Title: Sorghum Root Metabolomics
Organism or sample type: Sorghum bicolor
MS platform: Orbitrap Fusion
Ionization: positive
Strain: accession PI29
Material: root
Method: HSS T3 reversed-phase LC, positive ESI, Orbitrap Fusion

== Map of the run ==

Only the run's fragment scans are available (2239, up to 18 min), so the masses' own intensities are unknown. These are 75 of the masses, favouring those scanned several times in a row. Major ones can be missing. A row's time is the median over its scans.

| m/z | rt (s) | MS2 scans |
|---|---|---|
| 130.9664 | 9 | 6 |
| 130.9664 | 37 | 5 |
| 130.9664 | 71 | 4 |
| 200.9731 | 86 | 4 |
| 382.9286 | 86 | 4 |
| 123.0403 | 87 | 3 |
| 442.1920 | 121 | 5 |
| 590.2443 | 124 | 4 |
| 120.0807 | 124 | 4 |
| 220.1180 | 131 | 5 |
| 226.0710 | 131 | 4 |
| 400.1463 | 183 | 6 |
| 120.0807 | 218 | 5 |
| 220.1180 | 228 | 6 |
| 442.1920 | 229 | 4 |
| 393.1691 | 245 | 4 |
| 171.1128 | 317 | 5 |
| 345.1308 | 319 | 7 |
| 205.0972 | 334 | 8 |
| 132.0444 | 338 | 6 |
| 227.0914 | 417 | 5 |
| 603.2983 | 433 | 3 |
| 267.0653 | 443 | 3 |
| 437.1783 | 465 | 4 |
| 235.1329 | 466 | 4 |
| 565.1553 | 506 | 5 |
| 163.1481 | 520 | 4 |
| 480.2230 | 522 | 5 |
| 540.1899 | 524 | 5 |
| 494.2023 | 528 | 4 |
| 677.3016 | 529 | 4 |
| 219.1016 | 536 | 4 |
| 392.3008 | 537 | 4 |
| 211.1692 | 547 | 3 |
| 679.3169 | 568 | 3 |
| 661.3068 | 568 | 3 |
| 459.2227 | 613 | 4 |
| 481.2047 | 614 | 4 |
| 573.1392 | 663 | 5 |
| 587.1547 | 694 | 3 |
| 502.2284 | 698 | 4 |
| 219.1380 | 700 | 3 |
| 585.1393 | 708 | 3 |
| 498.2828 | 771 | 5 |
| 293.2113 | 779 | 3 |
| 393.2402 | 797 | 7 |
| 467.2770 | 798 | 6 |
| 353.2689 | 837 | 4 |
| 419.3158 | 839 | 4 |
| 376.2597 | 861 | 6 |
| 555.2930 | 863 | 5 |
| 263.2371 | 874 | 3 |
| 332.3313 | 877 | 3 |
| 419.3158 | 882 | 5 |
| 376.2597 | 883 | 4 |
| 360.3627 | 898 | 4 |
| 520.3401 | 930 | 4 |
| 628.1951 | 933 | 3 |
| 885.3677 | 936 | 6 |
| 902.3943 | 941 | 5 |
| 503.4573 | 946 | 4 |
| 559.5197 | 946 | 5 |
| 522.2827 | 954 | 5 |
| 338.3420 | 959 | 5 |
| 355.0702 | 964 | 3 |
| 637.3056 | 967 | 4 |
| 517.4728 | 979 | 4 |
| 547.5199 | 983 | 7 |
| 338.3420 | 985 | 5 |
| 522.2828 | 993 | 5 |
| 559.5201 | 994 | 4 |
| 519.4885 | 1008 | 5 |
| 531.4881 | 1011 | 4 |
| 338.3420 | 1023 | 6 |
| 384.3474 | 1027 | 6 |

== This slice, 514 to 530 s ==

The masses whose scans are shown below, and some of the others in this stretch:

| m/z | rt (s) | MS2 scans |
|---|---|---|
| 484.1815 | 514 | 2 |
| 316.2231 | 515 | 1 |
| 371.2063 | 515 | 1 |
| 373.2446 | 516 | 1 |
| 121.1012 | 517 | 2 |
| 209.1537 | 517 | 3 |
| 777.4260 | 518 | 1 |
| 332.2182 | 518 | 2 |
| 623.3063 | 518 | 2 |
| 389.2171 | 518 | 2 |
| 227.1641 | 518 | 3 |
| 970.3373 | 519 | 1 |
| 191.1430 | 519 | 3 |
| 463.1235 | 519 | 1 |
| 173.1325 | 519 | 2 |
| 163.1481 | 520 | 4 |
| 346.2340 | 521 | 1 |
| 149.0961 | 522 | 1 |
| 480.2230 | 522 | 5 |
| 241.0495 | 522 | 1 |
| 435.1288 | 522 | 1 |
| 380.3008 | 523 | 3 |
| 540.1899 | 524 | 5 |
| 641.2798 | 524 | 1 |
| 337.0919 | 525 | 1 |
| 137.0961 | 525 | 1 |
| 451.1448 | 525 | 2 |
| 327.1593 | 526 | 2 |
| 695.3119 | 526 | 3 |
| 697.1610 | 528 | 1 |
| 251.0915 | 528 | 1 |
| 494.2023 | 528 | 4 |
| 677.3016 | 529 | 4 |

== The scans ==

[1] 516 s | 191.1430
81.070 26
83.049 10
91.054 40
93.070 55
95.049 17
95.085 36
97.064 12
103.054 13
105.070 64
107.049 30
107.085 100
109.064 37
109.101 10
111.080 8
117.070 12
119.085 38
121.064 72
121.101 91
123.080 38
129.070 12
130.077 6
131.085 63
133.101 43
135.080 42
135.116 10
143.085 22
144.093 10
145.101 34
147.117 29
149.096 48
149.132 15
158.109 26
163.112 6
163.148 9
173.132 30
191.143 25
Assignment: Ion formula C13H19O+; adduct and structure open. Confidence 1.00.
Peaks:
- 191.143 = precursor
- 173.132 = C13H17+
- 163.148 = C12H19+
- 163.112 = C11H15O+
- 158.109 = C12H14+•
- 149.132 = C11H17+
- 149.096 = C10H13O+
- 147.117 = C11H15+
- 145.101 = C11H13+
- 144.093 = C11H12+•
- 143.085 = C11H11+
- 135.116 = C10H15+
- 135.080 = C9H11O+
- 133.101 = C10H13+
- 131.085 = C10H11+
- 129.070 = C10H9+
- 123.080 = C8H11O+
- 121.101 = C9H13+
- 121.064 = C8H9O+
- 119.085 = C9H11+
- 117.070 = C9H9+
- 111.080 = C7H11O+
- 109.101 = C8H13+
- 109.064 = C7H9O+
- 107.085 = C8H11+
- 107.049 = C7H7O+
- 105.070 = C8H9+
- 103.054 = C8H7+
- 97.064 = C6H9O+
- 95.085 = C7H11+
- 95.049 = C6H7O+
- 93.070 = C7H9+
- 91.054 = C7H7+
- 83.049 = C5H7O+
- 81.070 = C6H9+

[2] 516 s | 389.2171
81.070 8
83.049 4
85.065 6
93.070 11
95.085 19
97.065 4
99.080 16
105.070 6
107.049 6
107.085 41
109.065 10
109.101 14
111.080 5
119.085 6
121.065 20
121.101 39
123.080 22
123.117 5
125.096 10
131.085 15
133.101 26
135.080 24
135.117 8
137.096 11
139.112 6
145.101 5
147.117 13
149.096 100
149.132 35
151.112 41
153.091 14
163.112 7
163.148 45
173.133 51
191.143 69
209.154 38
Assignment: Ion C19H33O8+, likely [M+H]+ of C19H32O8; structure open. Confidence 0.97.
Peaks:
- 209.154 = C13H21O2+
- 191.143 = C13H19O+
- 173.133 = C13H17+
- 163.148 = C12H19+
- 163.112 = C11H15O+
- 153.091 = C9H13O2+
- 151.112 = C10H15O+
- 149.132 = C11H17+
- 149.096 = C10H13O+
- 147.117 = C11H15+
- 145.101 = C11H13+
- 139.112 = C9H15O+
- 137.096 = C9H13O+
- 135.117 = C10H15+
- 135.080 = C9H11O+
- 133.101 = C10H13+
- 131.085 = C10H11+
- 125.096 = C8H13O+
- 123.117 = C9H15+
- 123.080 = C8H11O+
- 121.101 = C9H13+
- 121.065 = C8H9O+
- 119.085 = C9H11+
- 111.080 = C7H11O+
- 109.101 = C8H13+
- 109.065 = C7H9O+
- 107.085 = C8H11+
- 107.049 = C7H7O+
- 105.070 = C8H9+
- 99.080 = C6H11O+
- 97.065 = C6H9O+
- 95.085 = C7H11+
- 93.070 = C7H9+
- 85.065 = C5H9O+
- 83.049 = C5H7O+
- 81.070 = C6H9+

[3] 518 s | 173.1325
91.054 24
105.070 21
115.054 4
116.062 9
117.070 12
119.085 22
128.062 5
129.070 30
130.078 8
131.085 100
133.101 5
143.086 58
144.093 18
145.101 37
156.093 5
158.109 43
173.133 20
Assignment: Ion formula C13H17+; adduct and structure open. Confidence 1.00.
Peaks:
- 173.133 = precursor
- 158.109 = C12H14+•
- 145.101 = C11H13+
- 144.093 = C11H12+•
- 143.086 = C11H11+
- 133.101 = C10H13+
- 131.085 = C10H11+
- 129.070 = C10H9+
- 119.085 = C9H11+
- 117.070 = C9H9+
- 115.054 = C9H7+
- 105.070 = C8H9+
- 91.054 = C7H7+

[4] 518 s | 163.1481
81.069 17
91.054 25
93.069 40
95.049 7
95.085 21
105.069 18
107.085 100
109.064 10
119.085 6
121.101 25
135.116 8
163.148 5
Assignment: Ion formula C12H19+; adduct and structure open. Confidence 1.00.
Peaks:
- 163.148 = precursor
- 135.116 = C10H15+
- 121.101 = C9H13+
- 119.085 = C9H11+
- 107.085 = C8H11+
- 105.069 = C8H9+
- 95.085 = C7H11+
- 93.069 = C7H9+
- 91.054 = C7H7+
- 81.069 = C6H9+

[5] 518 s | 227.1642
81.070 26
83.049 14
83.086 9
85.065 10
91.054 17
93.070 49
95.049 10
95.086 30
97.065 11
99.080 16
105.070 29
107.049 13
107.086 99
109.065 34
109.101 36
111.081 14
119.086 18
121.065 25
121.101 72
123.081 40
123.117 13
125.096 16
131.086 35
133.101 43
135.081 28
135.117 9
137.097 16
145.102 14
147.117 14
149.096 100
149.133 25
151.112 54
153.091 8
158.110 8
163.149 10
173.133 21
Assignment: Ion C13H23O3+, likely [M+H]+ of C13H22O3; structure open. Confidence 0.98.
Peaks:
- 153.091 = C9H13O2+
- 151.112 = C10H15O+
- 149.096 = C10H13O+
- 147.117 = C11H15+
- 145.102 = C11H13+
- 137.097 = C9H13O+
- 133.101 = C10H13+
- 131.086 = C10H11+
- 125.096 = C8H13O+
- 123.117 = C9H15+
- 123.081 = C8H11O+
- 121.101 = C9H13+
- 121.065 = C8H9O+
- 119.086 = C9H11+
- 111.081 = C7H11O+
- 109.101 = C8H13+
- 109.065 = C7H9O+
- 107.086 = C8H11+
- 107.049 = C7H7O+
- 105.070 = C8H9+
- 99.080 = C6H11O+
- 97.065 = C6H9O+
- 95.086 = C7H11+
- 95.049 = C6H7O+
- 93.070 = C7H9+
- 91.054 = C7H7+
- 85.065 = C5H9O+
- 83.086 = C6H11+
- 83.049 = C5H7O+
- 81.070 = C6H9+

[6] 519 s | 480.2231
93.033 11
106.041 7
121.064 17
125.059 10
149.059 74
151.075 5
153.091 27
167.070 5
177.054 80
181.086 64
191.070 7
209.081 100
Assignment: Ion C24H34NO9+, likely [M+NH4]+ of C24H30O9; structure open. Confidence 0.97.
Peaks:
- 209.081 = C11H13O4+
- 191.070 = C11H11O3+
- 181.086 = C10H13O3+
- 177.054 = C10H9O3+
- 167.070 = C9H11O3+
- 153.091 = C9H13O2+
- 151.075 = C9H11O2+
- 149.059 = C9H9O2+
- 125.059 = C7H9O2+
- 121.064 = C8H9O+
- 93.033 = C6H5O+

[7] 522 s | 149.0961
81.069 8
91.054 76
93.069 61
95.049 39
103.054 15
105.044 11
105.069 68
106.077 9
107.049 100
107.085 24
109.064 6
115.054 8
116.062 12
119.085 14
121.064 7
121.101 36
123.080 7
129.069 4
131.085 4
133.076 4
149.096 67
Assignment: Ion formula C10H13O+; adduct and structure open. Confidence 1.00.
Peaks:
- 149.096 = precursor
- 131.085 = C10H11+
- 123.080 = C8H11O+
- 121.101 = C9H13+
- 121.064 = C8H9O+
- 119.085 = C9H11+
- 116.062 = C9H8+•
- 115.054 = C9H7+
- 109.064 = C7H9O+
- 107.085 = C8H11+
- 107.049 = C7H7O+
- 105.069 = C8H9+
- 103.054 = C8H7+
- 95.049 = C6H7O+
- 93.069 = C7H9+
- 91.054 = C7H7+
- 81.069 = C6H9+

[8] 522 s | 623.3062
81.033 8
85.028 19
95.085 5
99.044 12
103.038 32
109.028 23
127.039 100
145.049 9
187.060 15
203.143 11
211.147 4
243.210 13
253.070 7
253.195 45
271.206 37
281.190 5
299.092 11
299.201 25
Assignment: Ion formula C32H47O12+; adduct and structure open. Confidence 0.95.
Peaks:
- 271.206 = C19H27O+
- 253.195 = C19H25+
- 253.070 = C12H13O6+
- 243.210 = C18H27+
- 211.147 = C16H19+
- 203.143 = C14H19O+
- 187.060 = C8H11O5+
- 145.049 = C6H9O4+
- 127.039 = C6H7O3+
- 109.028 = C6H5O2+
- 103.038 = C4H7O3+
- 99.044 = C5H7O2+
- 95.085 = C7H11+
- 85.028 = C4H5O2+
- 81.033 = C5H5O+

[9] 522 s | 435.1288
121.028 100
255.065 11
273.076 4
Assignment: Ion formula C21H23O10+; adduct and structure open. Confidence 0.99.
Peaks:
- 273.076 = C15H13O5+
- 255.065 = C15H11O4+
- 121.028 = C7H5O2+

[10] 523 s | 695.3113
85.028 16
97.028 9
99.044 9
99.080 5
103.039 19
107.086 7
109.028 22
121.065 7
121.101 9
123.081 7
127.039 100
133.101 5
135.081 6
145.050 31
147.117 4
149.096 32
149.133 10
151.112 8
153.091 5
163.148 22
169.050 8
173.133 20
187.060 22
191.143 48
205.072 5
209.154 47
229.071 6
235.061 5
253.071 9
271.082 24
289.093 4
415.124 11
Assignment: Ion C31H51O17+, likely [M+H]+ of C31H50O17; structure open. Confidence 0.95. Likely class: Saccharolipids.
Peaks:
- 253.071 = C12H13O6+
- 209.154 = C13H21O2+
- 191.143 = C13H19O+
- 187.060 = C8H11O5+
- 173.133 = C13H17+
- 169.050 = C8H9O4+
- 163.148 = C12H19+
- 153.091 = C9H13O2+
- 151.112 = C10H15O+
- 149.133 = C11H17+
- 149.096 = C10H13O+
- 145.050 = C6H9O4+
- 135.081 = C9H11O+
- 133.101 = C10H13+
- 127.039 = C6H7O3+
- 123.081 = C8H11O+
- 121.101 = C9H13+
- 121.065 = C8H9O+
- 109.028 = C6H5O2+
- 107.086 = C8H11+
- 103.039 = C4H7O3+
- 99.080 = C6H11O+
- 99.044 = C5H7O2+
- 97.028 = C5H5O2+
- 85.028 = C4H5O2+

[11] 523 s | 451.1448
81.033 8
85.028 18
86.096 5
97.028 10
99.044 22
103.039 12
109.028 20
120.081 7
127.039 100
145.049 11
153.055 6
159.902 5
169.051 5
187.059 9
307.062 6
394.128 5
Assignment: Ion formula C18H27O13+; adduct and structure open. Confidence 1.00.
Peaks:
- 187.059 = C8H11O5+
- 153.055 = C8H9O3+
- 145.049 = C6H9O4+
- 127.039 = C6H7O3+
- 109.028 = C6H5O2+
- 103.039 = C4H7O3+
- 99.044 = C5H7O2+
- 97.028 = C5H5O2+
- 85.028 = C4H5O2+
- 81.033 = C5H5O+

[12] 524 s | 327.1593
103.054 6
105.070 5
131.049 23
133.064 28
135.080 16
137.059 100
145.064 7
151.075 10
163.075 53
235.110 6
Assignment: Ion formula C20H23O4+; adduct and structure open. Confidence 1.00.
Peaks:
- 235.110 = C17H15O+
- 163.075 = C10H11O2+
- 151.075 = C9H11O2+
- 145.064 = C10H9O+
- 137.059 = C8H9O2+
- 135.080 = C9H11O+
- 133.064 = C9H9O+
- 131.049 = C9H7O+
- 105.070 = C8H9+
- 103.054 = C8H7+

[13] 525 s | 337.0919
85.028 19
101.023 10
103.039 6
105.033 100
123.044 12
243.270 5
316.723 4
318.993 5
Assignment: Best ion formula, uncertain: C16H17O8+. Confidence 0.85.
Peaks:
- 123.044 = C7H7O2+
- 105.033 = C7H5O+
- 103.039 = C4H7O3+
- 101.023 = C4H5O3+
- 85.028 = C4H5O2+

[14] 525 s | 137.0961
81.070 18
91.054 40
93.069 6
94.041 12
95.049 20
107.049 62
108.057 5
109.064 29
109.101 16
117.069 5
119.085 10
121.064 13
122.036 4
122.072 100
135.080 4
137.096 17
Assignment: Ion formula C9H13O+; adduct and structure open. Confidence 1.00.
Peaks:
- 137.096 = precursor
- 122.072 = C8H10O+•
- 121.064 = C8H9O+
- 119.085 = C9H11+
- 109.101 = C8H13+
- 109.064 = C7H9O+
- 107.049 = C7H7O+
- 95.049 = C6H7O+
- 94.041 = C6H6O+•
- 93.069 = C7H9+
- 91.054 = C7H7+
- 81.070 = C6H9+

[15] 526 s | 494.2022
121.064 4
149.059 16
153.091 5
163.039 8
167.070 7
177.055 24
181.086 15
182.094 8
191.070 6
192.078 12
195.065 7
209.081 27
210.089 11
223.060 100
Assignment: Ion C24H32NO10+, likely [M+NH4]+ of C24H28O10; structure open. Confidence 0.99.
Peaks:
- 223.060 = C11H11O5+
- 210.089 = C11H14O4+•
- 209.081 = C11H13O4+
- 195.065 = C10H11O4+
- 192.078 = C11H12O3+•
- 191.070 = C11H11O3+
- 181.086 = C10H13O3+
- 177.055 = C10H9O3+
- 167.070 = C9H11O3+
- 163.039 = C9H7O3+
- 153.091 = C9H13O2+
- 149.059 = C9H9O2+
- 121.064 = C8H9O+
Structure candidates for C24H28O10 [M+NH4]+, most likely first:
- COc1cc(C(=O)C(COC(C)=O)Oc2c(OC)cc(C)cc2OC)cc(OC)c1OC(C)=O: 8%
- COc1cc(C(OC(C)=O)C(C)Oc2c(OC)cc(C=CC(=O)O)cc2OC)cc(OC)c1O (in silico): 4%
- something else: 88%

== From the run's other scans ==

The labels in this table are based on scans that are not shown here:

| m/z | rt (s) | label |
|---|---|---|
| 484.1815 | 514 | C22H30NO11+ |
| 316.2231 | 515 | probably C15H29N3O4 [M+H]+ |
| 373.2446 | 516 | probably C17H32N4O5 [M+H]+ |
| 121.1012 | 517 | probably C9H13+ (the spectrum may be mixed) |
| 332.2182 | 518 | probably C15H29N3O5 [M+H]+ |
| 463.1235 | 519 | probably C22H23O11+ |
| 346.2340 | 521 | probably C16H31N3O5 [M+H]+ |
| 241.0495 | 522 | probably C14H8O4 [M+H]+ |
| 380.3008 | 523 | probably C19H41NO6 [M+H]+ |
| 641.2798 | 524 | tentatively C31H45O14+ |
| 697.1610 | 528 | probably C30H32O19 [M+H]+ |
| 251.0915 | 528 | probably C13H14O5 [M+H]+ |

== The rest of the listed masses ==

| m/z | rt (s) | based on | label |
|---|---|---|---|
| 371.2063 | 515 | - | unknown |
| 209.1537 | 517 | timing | probably [M+H-H2O]+ of the molecule that gives 227.1641 (C13H22O3) |
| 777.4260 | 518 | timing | probably [2M+H]+ of the molecule that gives 389.2171 (C19H32O8) |
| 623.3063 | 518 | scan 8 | C32H47O12+ |
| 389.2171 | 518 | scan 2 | probably C19H32O8 [M+H]+ |
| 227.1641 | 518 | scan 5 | probably C13H22O3 [M+H]+ |
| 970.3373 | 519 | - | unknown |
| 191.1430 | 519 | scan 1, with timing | probably [M+H-2H2O]+ of the molecule that gives 227.1641 (C13H22O3) |
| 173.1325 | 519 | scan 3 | C13H17+ |
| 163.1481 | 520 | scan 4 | C12H19+ |
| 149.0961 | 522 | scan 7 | C10H13O+ |
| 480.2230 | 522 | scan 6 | probably C24H30O9 [M+NH4]+ |
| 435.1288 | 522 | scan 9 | C21H23O10+ |
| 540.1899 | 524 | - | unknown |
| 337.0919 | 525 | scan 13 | tentatively C16H17O8+ |
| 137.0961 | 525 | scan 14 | C9H13O+ |
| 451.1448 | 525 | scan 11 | C18H27O13+ |
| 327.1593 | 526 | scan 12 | C20H23O4+ |
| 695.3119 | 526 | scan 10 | probably C31H50O17 [M+H]+ |
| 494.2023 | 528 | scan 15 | probably C24H28O10 [M+NH4]+ |
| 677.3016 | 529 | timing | probably [M+H-H2O]+ of the molecule that gives 695.3119 (C31H50O17) |

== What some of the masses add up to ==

- At 518 s, 2 masses probably come from one molecule, C19H32O8: 389.2171 [M+H]+ and 777.4260 [2M+H]+.
- At 518 s, 3 masses probably come from one molecule, C13H22O3: 227.1641 [M+H]+, 209.1537 [M+H-H2O]+ and 191.1430 [M+H-2H2O]+.
- At 526 s, 2 masses probably come from one molecule, C31H50O17: 695.3119 [M+H]+ and 677.3016 [M+H-H2O]+.